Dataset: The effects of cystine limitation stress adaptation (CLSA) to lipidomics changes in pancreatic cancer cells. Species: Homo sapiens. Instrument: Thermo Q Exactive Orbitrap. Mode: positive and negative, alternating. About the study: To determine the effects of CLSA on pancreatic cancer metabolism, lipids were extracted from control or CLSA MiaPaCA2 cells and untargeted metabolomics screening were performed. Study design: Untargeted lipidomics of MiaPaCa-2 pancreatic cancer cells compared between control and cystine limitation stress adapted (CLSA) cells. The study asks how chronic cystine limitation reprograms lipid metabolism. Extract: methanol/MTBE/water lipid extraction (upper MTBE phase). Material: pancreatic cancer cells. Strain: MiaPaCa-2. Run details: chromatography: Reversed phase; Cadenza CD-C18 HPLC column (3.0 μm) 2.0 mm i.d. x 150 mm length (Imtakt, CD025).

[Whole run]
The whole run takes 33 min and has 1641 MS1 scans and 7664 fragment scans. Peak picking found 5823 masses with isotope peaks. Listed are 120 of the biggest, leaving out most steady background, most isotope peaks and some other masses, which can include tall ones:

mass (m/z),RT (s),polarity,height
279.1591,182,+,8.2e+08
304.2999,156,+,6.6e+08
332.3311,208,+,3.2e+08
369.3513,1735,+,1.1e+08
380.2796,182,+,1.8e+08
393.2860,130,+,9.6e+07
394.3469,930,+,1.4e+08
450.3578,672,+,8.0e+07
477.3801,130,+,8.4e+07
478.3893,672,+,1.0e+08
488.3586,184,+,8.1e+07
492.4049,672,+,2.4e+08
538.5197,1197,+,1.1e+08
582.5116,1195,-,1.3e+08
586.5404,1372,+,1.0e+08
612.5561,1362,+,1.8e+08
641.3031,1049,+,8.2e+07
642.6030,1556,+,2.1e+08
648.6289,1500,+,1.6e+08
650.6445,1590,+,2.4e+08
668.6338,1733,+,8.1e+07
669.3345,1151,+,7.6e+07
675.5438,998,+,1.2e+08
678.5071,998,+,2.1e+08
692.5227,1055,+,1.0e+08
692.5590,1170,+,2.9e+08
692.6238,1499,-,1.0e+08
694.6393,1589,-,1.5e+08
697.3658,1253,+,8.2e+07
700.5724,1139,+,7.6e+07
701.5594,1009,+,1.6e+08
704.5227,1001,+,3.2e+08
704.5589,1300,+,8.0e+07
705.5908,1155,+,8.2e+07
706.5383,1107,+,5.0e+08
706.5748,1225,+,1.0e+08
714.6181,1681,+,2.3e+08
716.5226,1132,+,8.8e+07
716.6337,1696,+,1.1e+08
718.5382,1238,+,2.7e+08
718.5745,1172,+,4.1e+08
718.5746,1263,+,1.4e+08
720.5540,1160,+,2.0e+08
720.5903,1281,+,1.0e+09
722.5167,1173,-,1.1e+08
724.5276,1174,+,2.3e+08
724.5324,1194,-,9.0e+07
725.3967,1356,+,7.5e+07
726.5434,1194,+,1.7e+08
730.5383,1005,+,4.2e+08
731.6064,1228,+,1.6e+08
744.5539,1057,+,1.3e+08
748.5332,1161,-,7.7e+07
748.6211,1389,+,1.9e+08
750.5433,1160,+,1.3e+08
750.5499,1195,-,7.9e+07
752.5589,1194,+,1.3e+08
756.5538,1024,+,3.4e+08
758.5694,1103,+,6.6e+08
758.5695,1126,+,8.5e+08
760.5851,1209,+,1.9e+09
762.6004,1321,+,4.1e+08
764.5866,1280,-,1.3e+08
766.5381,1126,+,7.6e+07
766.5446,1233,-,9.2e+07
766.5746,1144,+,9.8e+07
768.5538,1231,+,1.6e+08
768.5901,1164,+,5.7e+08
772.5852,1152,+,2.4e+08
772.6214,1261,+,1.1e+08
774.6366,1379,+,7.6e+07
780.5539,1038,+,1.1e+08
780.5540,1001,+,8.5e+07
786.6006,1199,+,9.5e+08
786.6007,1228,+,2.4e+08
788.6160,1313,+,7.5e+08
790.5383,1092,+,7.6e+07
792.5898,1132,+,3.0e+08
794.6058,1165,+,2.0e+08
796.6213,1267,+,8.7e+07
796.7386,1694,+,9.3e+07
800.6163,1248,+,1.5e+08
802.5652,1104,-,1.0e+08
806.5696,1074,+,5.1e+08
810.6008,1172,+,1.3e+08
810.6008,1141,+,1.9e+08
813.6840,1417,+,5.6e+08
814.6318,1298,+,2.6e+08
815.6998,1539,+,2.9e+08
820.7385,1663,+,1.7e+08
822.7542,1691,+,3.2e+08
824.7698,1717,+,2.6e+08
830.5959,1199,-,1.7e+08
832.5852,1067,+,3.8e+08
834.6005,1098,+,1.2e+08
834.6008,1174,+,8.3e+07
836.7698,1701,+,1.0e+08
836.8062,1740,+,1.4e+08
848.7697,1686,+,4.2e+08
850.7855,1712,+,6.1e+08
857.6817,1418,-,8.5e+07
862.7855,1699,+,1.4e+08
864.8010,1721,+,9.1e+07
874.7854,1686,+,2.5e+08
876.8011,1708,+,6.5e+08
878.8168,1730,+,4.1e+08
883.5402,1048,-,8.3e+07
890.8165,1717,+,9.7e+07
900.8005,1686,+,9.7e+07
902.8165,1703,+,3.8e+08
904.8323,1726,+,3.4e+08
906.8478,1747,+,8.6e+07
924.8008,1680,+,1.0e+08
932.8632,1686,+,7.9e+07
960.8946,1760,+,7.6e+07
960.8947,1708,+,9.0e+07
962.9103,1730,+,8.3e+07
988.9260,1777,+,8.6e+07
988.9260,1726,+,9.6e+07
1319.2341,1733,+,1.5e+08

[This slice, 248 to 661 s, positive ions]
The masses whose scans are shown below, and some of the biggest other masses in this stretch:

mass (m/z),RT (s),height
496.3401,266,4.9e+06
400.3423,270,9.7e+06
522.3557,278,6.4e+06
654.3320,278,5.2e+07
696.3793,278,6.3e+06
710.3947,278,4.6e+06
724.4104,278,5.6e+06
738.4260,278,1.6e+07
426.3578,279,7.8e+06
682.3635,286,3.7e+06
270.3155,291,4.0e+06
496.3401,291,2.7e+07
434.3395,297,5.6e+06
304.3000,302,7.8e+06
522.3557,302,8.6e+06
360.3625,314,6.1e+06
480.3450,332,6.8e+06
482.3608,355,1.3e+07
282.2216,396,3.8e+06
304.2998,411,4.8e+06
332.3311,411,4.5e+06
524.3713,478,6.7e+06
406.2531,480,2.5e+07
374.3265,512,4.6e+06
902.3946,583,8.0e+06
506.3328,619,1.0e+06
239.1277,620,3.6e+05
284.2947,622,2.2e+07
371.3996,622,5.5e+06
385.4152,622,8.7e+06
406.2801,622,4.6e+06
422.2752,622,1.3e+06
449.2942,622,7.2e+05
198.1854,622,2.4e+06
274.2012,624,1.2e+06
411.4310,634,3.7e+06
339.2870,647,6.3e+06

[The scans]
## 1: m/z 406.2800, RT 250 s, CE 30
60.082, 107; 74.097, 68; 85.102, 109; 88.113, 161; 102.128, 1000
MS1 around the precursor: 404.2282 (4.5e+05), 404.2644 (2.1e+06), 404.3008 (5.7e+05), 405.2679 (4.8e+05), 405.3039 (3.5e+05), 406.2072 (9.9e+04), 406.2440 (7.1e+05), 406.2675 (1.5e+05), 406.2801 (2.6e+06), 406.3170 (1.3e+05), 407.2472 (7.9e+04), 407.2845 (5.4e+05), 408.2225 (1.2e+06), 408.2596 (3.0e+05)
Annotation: Tentative composition C20H40NO7+. Another ion of the same compound would help confirm this.
Fragment ions: 60.082 C3H10N+; 74.097 C4H12N+; 85.102 C6H13+; 88.113 C5H14N+; 102.128 C6H16N+

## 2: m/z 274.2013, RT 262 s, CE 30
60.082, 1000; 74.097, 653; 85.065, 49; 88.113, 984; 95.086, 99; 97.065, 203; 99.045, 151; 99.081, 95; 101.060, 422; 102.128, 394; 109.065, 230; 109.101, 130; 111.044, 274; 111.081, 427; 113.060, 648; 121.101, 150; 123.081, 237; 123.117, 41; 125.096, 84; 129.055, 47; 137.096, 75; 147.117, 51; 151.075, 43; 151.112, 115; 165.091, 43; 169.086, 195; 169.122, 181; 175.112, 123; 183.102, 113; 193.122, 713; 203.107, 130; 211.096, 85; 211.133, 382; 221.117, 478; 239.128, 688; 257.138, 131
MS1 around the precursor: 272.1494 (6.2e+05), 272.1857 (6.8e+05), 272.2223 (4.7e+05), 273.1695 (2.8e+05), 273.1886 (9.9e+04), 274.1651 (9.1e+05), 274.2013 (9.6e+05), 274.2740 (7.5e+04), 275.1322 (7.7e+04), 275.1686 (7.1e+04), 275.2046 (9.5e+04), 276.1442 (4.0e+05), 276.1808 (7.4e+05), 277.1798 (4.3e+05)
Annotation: Tentative composition C14H28NO4+. The spectrum may be mixed.
Fragment ions: 85.065 C5H9O+; 95.086 C7H11+; 97.065 C6H9O+; 99.045 C5H7O2+; 99.081 C6H11O+; 101.060 C5H9O2+; 109.065 C7H9O+; 109.101 C8H13+; 111.044 C6H7O2+; 111.081 C7H11O+; 113.060 C6H9O2+; 121.101 C9H13+; 123.081 C8H11O+; 123.117 C9H15+; 125.096 C8H13O+; 129.055 C6H9O3+; 137.096 C9H13O+; 147.117 C11H15+; 169.122 C10H17O2+; 175.112 C12H15O+; 193.122 C12H17O2+; 211.133 C12H19O3+

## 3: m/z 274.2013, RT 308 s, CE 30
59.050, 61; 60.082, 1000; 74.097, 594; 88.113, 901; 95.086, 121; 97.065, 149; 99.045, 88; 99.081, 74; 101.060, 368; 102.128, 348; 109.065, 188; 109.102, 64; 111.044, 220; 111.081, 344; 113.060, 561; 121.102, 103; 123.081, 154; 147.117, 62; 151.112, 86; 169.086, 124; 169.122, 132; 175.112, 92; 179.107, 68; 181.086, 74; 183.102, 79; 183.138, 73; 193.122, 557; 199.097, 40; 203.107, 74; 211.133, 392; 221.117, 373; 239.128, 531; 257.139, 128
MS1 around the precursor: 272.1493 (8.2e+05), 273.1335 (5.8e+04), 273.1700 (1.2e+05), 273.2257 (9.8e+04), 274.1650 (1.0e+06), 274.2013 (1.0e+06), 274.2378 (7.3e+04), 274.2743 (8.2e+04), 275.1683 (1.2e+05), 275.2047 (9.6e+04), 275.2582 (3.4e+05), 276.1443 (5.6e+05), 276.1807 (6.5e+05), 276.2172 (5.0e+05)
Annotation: Tentative composition C14H28NO4+. The spectrum may be mixed.
Fragment ions: 59.050 C3H7O+; 95.086 C7H11+; 97.065 C6H9O+; 99.045 C5H7O2+; 99.081 C6H11O+; 101.060 C5H9O2+; 109.065 C7H9O+; 109.102 C8H13+; 111.044 C6H7O2+; 111.081 C7H11O+; 113.060 C6H9O2+; 121.102 C9H13+; 123.081 C8H11O+; 147.117 C11H15+; 169.122 C10H17O2+; 175.112 C12H15O+; 179.107 C11H15O2+; 183.138 C11H19O2+ (C3H9NO2 lost); 193.122 C12H17O2+; 211.133 C12H19O3+

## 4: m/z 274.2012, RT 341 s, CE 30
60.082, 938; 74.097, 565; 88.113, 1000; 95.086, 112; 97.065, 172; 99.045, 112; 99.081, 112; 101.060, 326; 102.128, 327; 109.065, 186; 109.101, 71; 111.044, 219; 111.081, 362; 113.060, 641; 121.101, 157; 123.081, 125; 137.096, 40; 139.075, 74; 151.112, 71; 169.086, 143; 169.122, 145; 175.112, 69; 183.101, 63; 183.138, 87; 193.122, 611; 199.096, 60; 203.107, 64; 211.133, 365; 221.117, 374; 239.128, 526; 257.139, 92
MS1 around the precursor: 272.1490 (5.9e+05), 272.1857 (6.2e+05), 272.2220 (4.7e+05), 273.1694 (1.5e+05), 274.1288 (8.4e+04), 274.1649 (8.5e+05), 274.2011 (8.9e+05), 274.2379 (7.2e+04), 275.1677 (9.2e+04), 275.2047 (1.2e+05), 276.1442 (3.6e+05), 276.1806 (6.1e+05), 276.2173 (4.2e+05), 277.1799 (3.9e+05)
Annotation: Tentative composition C14H28NO4+. The spectrum may be mixed.
Fragment ions: 95.086 C7H11+; 97.065 C6H9O+; 99.045 C5H7O2+; 99.081 C6H11O+; 101.060 C5H9O2+; 109.065 C7H9O+; 109.101 C8H13+; 111.044 C6H7O2+; 111.081 C7H11O+; 113.060 C6H9O2+; 121.101 C9H13+; 123.081 C8H11O+; 137.096 C9H13O+; 139.075 C8H11O2+; 169.122 C10H17O2+; 175.112 C12H15O+; 183.138 C11H19O2+ (C3H9NO2 lost); 193.122 C12H17O2+; 211.133 C12H19O3+

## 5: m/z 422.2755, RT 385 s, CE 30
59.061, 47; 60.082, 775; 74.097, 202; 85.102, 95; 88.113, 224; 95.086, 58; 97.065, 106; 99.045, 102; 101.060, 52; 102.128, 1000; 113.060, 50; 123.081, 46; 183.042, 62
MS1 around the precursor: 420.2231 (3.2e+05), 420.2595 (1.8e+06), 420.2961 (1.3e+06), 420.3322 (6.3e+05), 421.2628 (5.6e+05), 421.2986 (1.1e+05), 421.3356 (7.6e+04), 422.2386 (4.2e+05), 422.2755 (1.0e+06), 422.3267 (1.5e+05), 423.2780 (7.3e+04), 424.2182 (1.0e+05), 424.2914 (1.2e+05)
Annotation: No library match. Formula: undetermined. Low-mass fragments fit 102.128 C6H16N+, 101.060 C5H9O2+, 99.045 C5H7O2+, 97.065 C6H9O+, 95.086 C7H11+, 88.113 C5H14N+, 85.102 C6H13+, 74.097 C4H12N+.

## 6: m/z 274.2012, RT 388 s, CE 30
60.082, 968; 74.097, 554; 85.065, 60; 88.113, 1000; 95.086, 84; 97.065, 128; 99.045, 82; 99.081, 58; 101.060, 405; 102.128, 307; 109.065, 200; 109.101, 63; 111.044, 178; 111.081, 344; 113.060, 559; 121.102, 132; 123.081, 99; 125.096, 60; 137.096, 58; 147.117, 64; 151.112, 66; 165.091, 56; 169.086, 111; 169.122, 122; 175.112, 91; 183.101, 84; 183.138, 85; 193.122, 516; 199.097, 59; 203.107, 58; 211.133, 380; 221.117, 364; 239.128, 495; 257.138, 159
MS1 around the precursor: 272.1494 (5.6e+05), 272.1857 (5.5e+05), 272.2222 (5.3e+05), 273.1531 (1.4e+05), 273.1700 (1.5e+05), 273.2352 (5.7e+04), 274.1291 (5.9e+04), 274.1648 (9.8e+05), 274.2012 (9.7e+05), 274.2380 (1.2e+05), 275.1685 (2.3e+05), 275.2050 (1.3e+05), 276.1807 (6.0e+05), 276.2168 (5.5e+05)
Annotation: Tentative composition C14H28NO4+. The spectrum may be mixed.
Fragment ions: 85.065 C5H9O+; 95.086 C7H11+; 97.065 C6H9O+; 99.045 C5H7O2+; 99.081 C6H11O+; 101.060 C5H9O2+; 109.065 C7H9O+; 109.101 C8H13+; 111.044 C6H7O2+; 111.081 C7H11O+; 113.060 C6H9O2+; 121.102 C9H13+; 123.081 C8H11O+; 125.096 C8H13O+; 137.096 C9H13O+; 147.117 C11H15+; 169.122 C10H17O2+; 175.112 C12H15O+; 183.138 C11H19O2+ (C3H9NO2 lost); 193.122 C12H17O2+; 211.133 C12H19O3+

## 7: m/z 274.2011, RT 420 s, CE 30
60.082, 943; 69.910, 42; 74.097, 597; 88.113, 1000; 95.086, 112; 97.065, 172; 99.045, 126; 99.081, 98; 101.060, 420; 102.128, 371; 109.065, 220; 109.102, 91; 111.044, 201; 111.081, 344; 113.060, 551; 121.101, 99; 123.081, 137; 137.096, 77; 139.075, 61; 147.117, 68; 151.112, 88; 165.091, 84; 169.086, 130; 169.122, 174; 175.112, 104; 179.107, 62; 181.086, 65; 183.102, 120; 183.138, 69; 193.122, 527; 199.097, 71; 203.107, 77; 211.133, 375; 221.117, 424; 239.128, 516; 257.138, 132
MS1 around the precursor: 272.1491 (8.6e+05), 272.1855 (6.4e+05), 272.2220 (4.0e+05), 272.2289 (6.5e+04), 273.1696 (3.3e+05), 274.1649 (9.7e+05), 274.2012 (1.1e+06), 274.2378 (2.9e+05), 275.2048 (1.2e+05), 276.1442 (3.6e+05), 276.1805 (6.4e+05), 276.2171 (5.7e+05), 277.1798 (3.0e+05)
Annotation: Tentative composition C14H28NO4+. The spectrum may be mixed.
Fragment ions: 95.086 C7H11+; 97.065 C6H9O+; 99.045 C5H7O2+; 99.081 C6H11O+; 101.060 C5H9O2+; 109.065 C7H9O+; 109.102 C8H13+; 111.044 C6H7O2+; 111.081 C7H11O+; 113.060 C6H9O2+; 121.101 C9H13+; 123.081 C8H11O+; 137.096 C9H13O+; 139.075 C8H11O2+; 147.117 C11H15+; 169.122 C10H17O2+; 175.112 C12H15O+; 179.107 C11H15O2+; 183.138 C11H19O2+ (C3H9NO2 lost); 193.122 C12H17O2+; 211.133 C12H19O3+

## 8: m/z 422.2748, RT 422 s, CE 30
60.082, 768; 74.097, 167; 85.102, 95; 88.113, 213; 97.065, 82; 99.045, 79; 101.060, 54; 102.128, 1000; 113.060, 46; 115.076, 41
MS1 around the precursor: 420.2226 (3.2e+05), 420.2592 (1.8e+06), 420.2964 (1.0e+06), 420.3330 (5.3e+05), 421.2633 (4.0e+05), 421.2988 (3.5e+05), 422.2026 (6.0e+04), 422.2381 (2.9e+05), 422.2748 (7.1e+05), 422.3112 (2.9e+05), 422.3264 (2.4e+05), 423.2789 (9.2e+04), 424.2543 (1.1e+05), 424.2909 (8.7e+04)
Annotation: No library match. Candidate ion formulas, none certain: C20H40NO8+ 0.88. Under C20H40NO8+: peaks explained: 115.076 C6H11O2+, 113.060 C6H9O2+, 101.060 C5H9O2+, 99.045 C5H7O2+, 97.065 C6H9O+, 85.102 C6H13+. The spectrum may be mixed.

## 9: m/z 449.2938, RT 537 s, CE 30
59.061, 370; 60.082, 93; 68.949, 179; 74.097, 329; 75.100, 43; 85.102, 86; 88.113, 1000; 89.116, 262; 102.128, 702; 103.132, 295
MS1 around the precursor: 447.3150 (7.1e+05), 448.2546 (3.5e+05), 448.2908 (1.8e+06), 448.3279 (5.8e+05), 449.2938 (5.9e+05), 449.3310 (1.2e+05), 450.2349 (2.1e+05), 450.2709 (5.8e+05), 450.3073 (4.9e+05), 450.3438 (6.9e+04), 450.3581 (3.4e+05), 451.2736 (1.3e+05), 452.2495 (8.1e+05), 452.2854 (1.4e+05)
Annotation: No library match. Formula: undetermined. Low-mass fragments fit 102.128 C6H16N+, 88.113 C5H14N+, 85.102 C6H13+, 74.097 C4H12N+, 60.082 C3H10N+.

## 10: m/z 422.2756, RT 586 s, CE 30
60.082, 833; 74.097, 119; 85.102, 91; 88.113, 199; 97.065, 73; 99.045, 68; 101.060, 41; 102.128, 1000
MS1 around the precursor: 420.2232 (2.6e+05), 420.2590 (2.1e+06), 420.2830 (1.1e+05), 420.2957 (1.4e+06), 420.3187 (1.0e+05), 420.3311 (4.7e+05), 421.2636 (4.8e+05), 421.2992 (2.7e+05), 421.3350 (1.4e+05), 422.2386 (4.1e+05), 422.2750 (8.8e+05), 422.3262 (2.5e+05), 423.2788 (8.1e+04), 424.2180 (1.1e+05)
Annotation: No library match. Candidate ion formulas, none certain: C20H40NO8+ 0.81. Under C20H40NO8+: fragment formulas: 101.060 C5H9O2+, 99.045 C5H7O2+, 97.065 C6H9O+, 85.102 C6H13+.

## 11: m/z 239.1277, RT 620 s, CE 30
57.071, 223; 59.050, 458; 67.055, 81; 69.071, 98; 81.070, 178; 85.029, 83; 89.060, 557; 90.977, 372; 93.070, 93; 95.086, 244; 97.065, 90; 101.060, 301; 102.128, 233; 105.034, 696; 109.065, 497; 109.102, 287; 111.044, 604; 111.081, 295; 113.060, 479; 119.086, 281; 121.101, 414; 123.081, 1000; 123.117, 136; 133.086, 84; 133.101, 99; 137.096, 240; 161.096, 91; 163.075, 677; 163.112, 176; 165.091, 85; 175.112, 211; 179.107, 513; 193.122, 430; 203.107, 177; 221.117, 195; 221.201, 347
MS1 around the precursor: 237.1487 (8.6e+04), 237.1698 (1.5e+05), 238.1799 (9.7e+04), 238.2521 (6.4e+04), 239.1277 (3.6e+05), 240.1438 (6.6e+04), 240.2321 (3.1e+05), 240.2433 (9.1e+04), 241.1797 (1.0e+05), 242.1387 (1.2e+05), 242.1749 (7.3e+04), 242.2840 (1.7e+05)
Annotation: Composition C13H19O4+; not identified further.
Fragment ions: 57.071 C4H9+; 59.050 C3H7O+; 67.055 C5H7+; 69.071 C5H9+; 81.070 C6H9+; 85.029 C4H5O2+; 89.060 C4H9O2+; 93.070 C7H9+; 95.086 C7H11+; 97.065 C6H9O+; 101.060 C5H9O2+; 105.034 C7H5O+; 109.065 C7H9O+; 109.102 C8H13+; 111.044 C6H7O2+; 111.081 C7H11O+; 113.060 C6H9O2+; 119.086 C9H11+; 121.101 C9H13+; 123.081 C8H11O+; 123.117 C9H15+; 133.086 C6H13O3+; 133.101 C10H13+; 137.096 C9H13O+; 161.096 C11H13O+ (C2H6O3 lost); 163.075 C10H11O2+ (C3H8O2 lost); 163.112 C11H15O+ (C2H4O3 lost); 165.091 C10H13O2+ (C3H6O2 lost); 175.112 C12H15O+ (CH2O2 + H2O lost); 179.107 C11H15O2+ (C2H4O2 lost); 193.122 C12H17O2+ (CH2O2 lost); 203.107 C13H15O2+ (2 H2O lost); 221.117 C13H17O3+ (H2O lost)

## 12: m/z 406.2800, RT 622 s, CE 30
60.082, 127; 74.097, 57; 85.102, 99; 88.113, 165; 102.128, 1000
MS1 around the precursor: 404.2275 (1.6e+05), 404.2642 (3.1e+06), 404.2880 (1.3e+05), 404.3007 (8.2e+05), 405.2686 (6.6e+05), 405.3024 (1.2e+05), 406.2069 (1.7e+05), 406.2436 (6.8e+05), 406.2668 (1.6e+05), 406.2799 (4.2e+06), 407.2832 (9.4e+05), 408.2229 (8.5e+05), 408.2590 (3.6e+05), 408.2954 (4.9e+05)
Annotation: Tentative composition C20H40NO7+. Another ion of the same compound would help confirm this.
Fragment ions: 60.082 C3H10N+; 74.097 C4H12N+; 85.102 C6H13+; 88.113 C5H14N+; 102.128 C6H16N+

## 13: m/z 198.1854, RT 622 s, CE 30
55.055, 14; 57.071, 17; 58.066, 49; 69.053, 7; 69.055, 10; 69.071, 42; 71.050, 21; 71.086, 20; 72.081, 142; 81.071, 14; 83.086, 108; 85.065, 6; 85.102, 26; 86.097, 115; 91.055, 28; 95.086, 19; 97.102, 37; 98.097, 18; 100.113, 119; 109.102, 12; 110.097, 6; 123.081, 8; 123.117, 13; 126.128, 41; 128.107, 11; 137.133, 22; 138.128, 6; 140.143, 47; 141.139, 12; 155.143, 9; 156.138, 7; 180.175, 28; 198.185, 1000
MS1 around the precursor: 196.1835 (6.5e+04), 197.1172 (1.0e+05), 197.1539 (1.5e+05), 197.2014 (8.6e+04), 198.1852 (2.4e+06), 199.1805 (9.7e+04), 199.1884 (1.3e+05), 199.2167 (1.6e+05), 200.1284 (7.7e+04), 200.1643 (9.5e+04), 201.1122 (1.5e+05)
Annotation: Likely formula C12H23NO ([M+H]+, ion C12H24NO+).
Fragment ions: 55.055 C4H7+; 57.071 C4H9+; 58.066 C3H8N+; 69.071 C5H9+; 71.050 C4H7O+; 71.086 C5H11+; 72.081 C4H10N+; 81.071 C6H9+; 83.086 C6H11+; 85.065 C5H9O+; 85.102 C6H13+; 86.097 C5H12N+; 91.055 C7H7+; 95.086 C7H11+; 97.102 C7H13+; 98.097 C6H12N+; 100.113 C6H14N+ (C6H10O lost); 109.102 C8H13+ (C4H11NO lost); 110.097 C7H12N+ (C5H12O lost); 123.117 C9H15+ (C3H9NO lost); 126.128 C8H16N+ (C4H8O lost); 128.107 C7H14NO+ (C5H10 lost); 137.133 C10H17+ (C2H7NO lost); 138.128 C9H16N+ (C3H8O lost); 140.143 C9H18N+ (C3H6O lost); 155.143 C10H19O+ (C2H5N lost); 156.138 C9H18NO+ (C3H6 lost); 180.175 C12H22N+ (H2O lost); 198.185 C12H24NO+ precursor

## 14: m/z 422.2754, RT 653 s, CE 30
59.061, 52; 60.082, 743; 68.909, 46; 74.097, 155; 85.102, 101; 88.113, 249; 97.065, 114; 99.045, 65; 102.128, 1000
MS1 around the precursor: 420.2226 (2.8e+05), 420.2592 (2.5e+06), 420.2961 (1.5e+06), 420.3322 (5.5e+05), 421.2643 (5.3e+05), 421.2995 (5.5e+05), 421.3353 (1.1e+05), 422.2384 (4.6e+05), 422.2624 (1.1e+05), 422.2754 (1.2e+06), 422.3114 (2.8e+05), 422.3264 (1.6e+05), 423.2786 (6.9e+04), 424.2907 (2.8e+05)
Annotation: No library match. Candidate ion formulas, none certain: C20H40NO8+ 0.79. Under C20H40NO8+: fragments: 99.045 C5H7O2+, 97.065 C6H9O+, 85.102 C6H13+.

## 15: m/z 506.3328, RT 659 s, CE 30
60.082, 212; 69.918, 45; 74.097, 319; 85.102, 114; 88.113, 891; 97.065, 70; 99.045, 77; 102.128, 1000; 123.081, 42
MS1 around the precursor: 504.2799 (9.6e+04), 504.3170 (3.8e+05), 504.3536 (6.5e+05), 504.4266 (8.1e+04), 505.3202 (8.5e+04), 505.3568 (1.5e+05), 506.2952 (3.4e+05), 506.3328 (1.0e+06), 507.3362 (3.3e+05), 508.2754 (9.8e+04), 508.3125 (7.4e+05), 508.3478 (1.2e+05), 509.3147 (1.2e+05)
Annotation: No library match. Candidate ion formulas, none certain: C25H48NO9+ 0.75. Under C25H48NO9+: assigned product ions: 123.081 C8H11O+, 99.045 C5H7O2+, 97.065 C6H9O+, 85.102 C6H13+.

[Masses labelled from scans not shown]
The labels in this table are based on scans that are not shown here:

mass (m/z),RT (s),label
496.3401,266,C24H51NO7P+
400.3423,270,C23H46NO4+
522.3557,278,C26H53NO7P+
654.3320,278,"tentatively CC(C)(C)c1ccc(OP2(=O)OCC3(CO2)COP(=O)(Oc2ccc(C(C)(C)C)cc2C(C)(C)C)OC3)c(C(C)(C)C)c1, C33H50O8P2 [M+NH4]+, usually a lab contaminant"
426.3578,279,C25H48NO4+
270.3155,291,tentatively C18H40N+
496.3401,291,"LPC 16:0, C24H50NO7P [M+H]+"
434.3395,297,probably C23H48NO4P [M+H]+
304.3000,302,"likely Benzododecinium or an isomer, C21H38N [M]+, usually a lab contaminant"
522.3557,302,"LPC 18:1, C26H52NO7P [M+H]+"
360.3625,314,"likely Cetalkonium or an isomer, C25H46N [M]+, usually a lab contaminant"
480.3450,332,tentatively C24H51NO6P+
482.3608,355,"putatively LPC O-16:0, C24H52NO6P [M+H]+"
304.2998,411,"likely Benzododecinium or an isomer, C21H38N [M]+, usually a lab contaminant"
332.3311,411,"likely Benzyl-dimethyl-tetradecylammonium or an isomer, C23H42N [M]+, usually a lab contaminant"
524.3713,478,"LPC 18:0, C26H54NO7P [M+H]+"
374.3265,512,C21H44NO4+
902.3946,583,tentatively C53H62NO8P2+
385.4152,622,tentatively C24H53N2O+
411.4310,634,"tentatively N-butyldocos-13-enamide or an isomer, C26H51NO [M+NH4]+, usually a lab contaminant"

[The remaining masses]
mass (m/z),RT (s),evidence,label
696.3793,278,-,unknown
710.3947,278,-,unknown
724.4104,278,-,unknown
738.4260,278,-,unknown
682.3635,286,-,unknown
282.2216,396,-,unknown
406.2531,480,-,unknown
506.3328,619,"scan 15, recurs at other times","unknown (perhaps background, or a peak's tail)"
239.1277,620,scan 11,C13H19O4+
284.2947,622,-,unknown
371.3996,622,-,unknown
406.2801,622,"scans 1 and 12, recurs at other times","tentatively C20H40NO7+ (perhaps background, or a peak's tail)"
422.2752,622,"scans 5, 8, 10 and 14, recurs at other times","unknown (perhaps background, or a peak's tail)"
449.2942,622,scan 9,unknown
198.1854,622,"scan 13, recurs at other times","probably C12H23NO [M+H]+ (perhaps background, or a peak's tail)"
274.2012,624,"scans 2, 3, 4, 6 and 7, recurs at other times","tentatively C14H28NO4+ (the spectrum may be mixed) (perhaps background, or a peak's tail)"
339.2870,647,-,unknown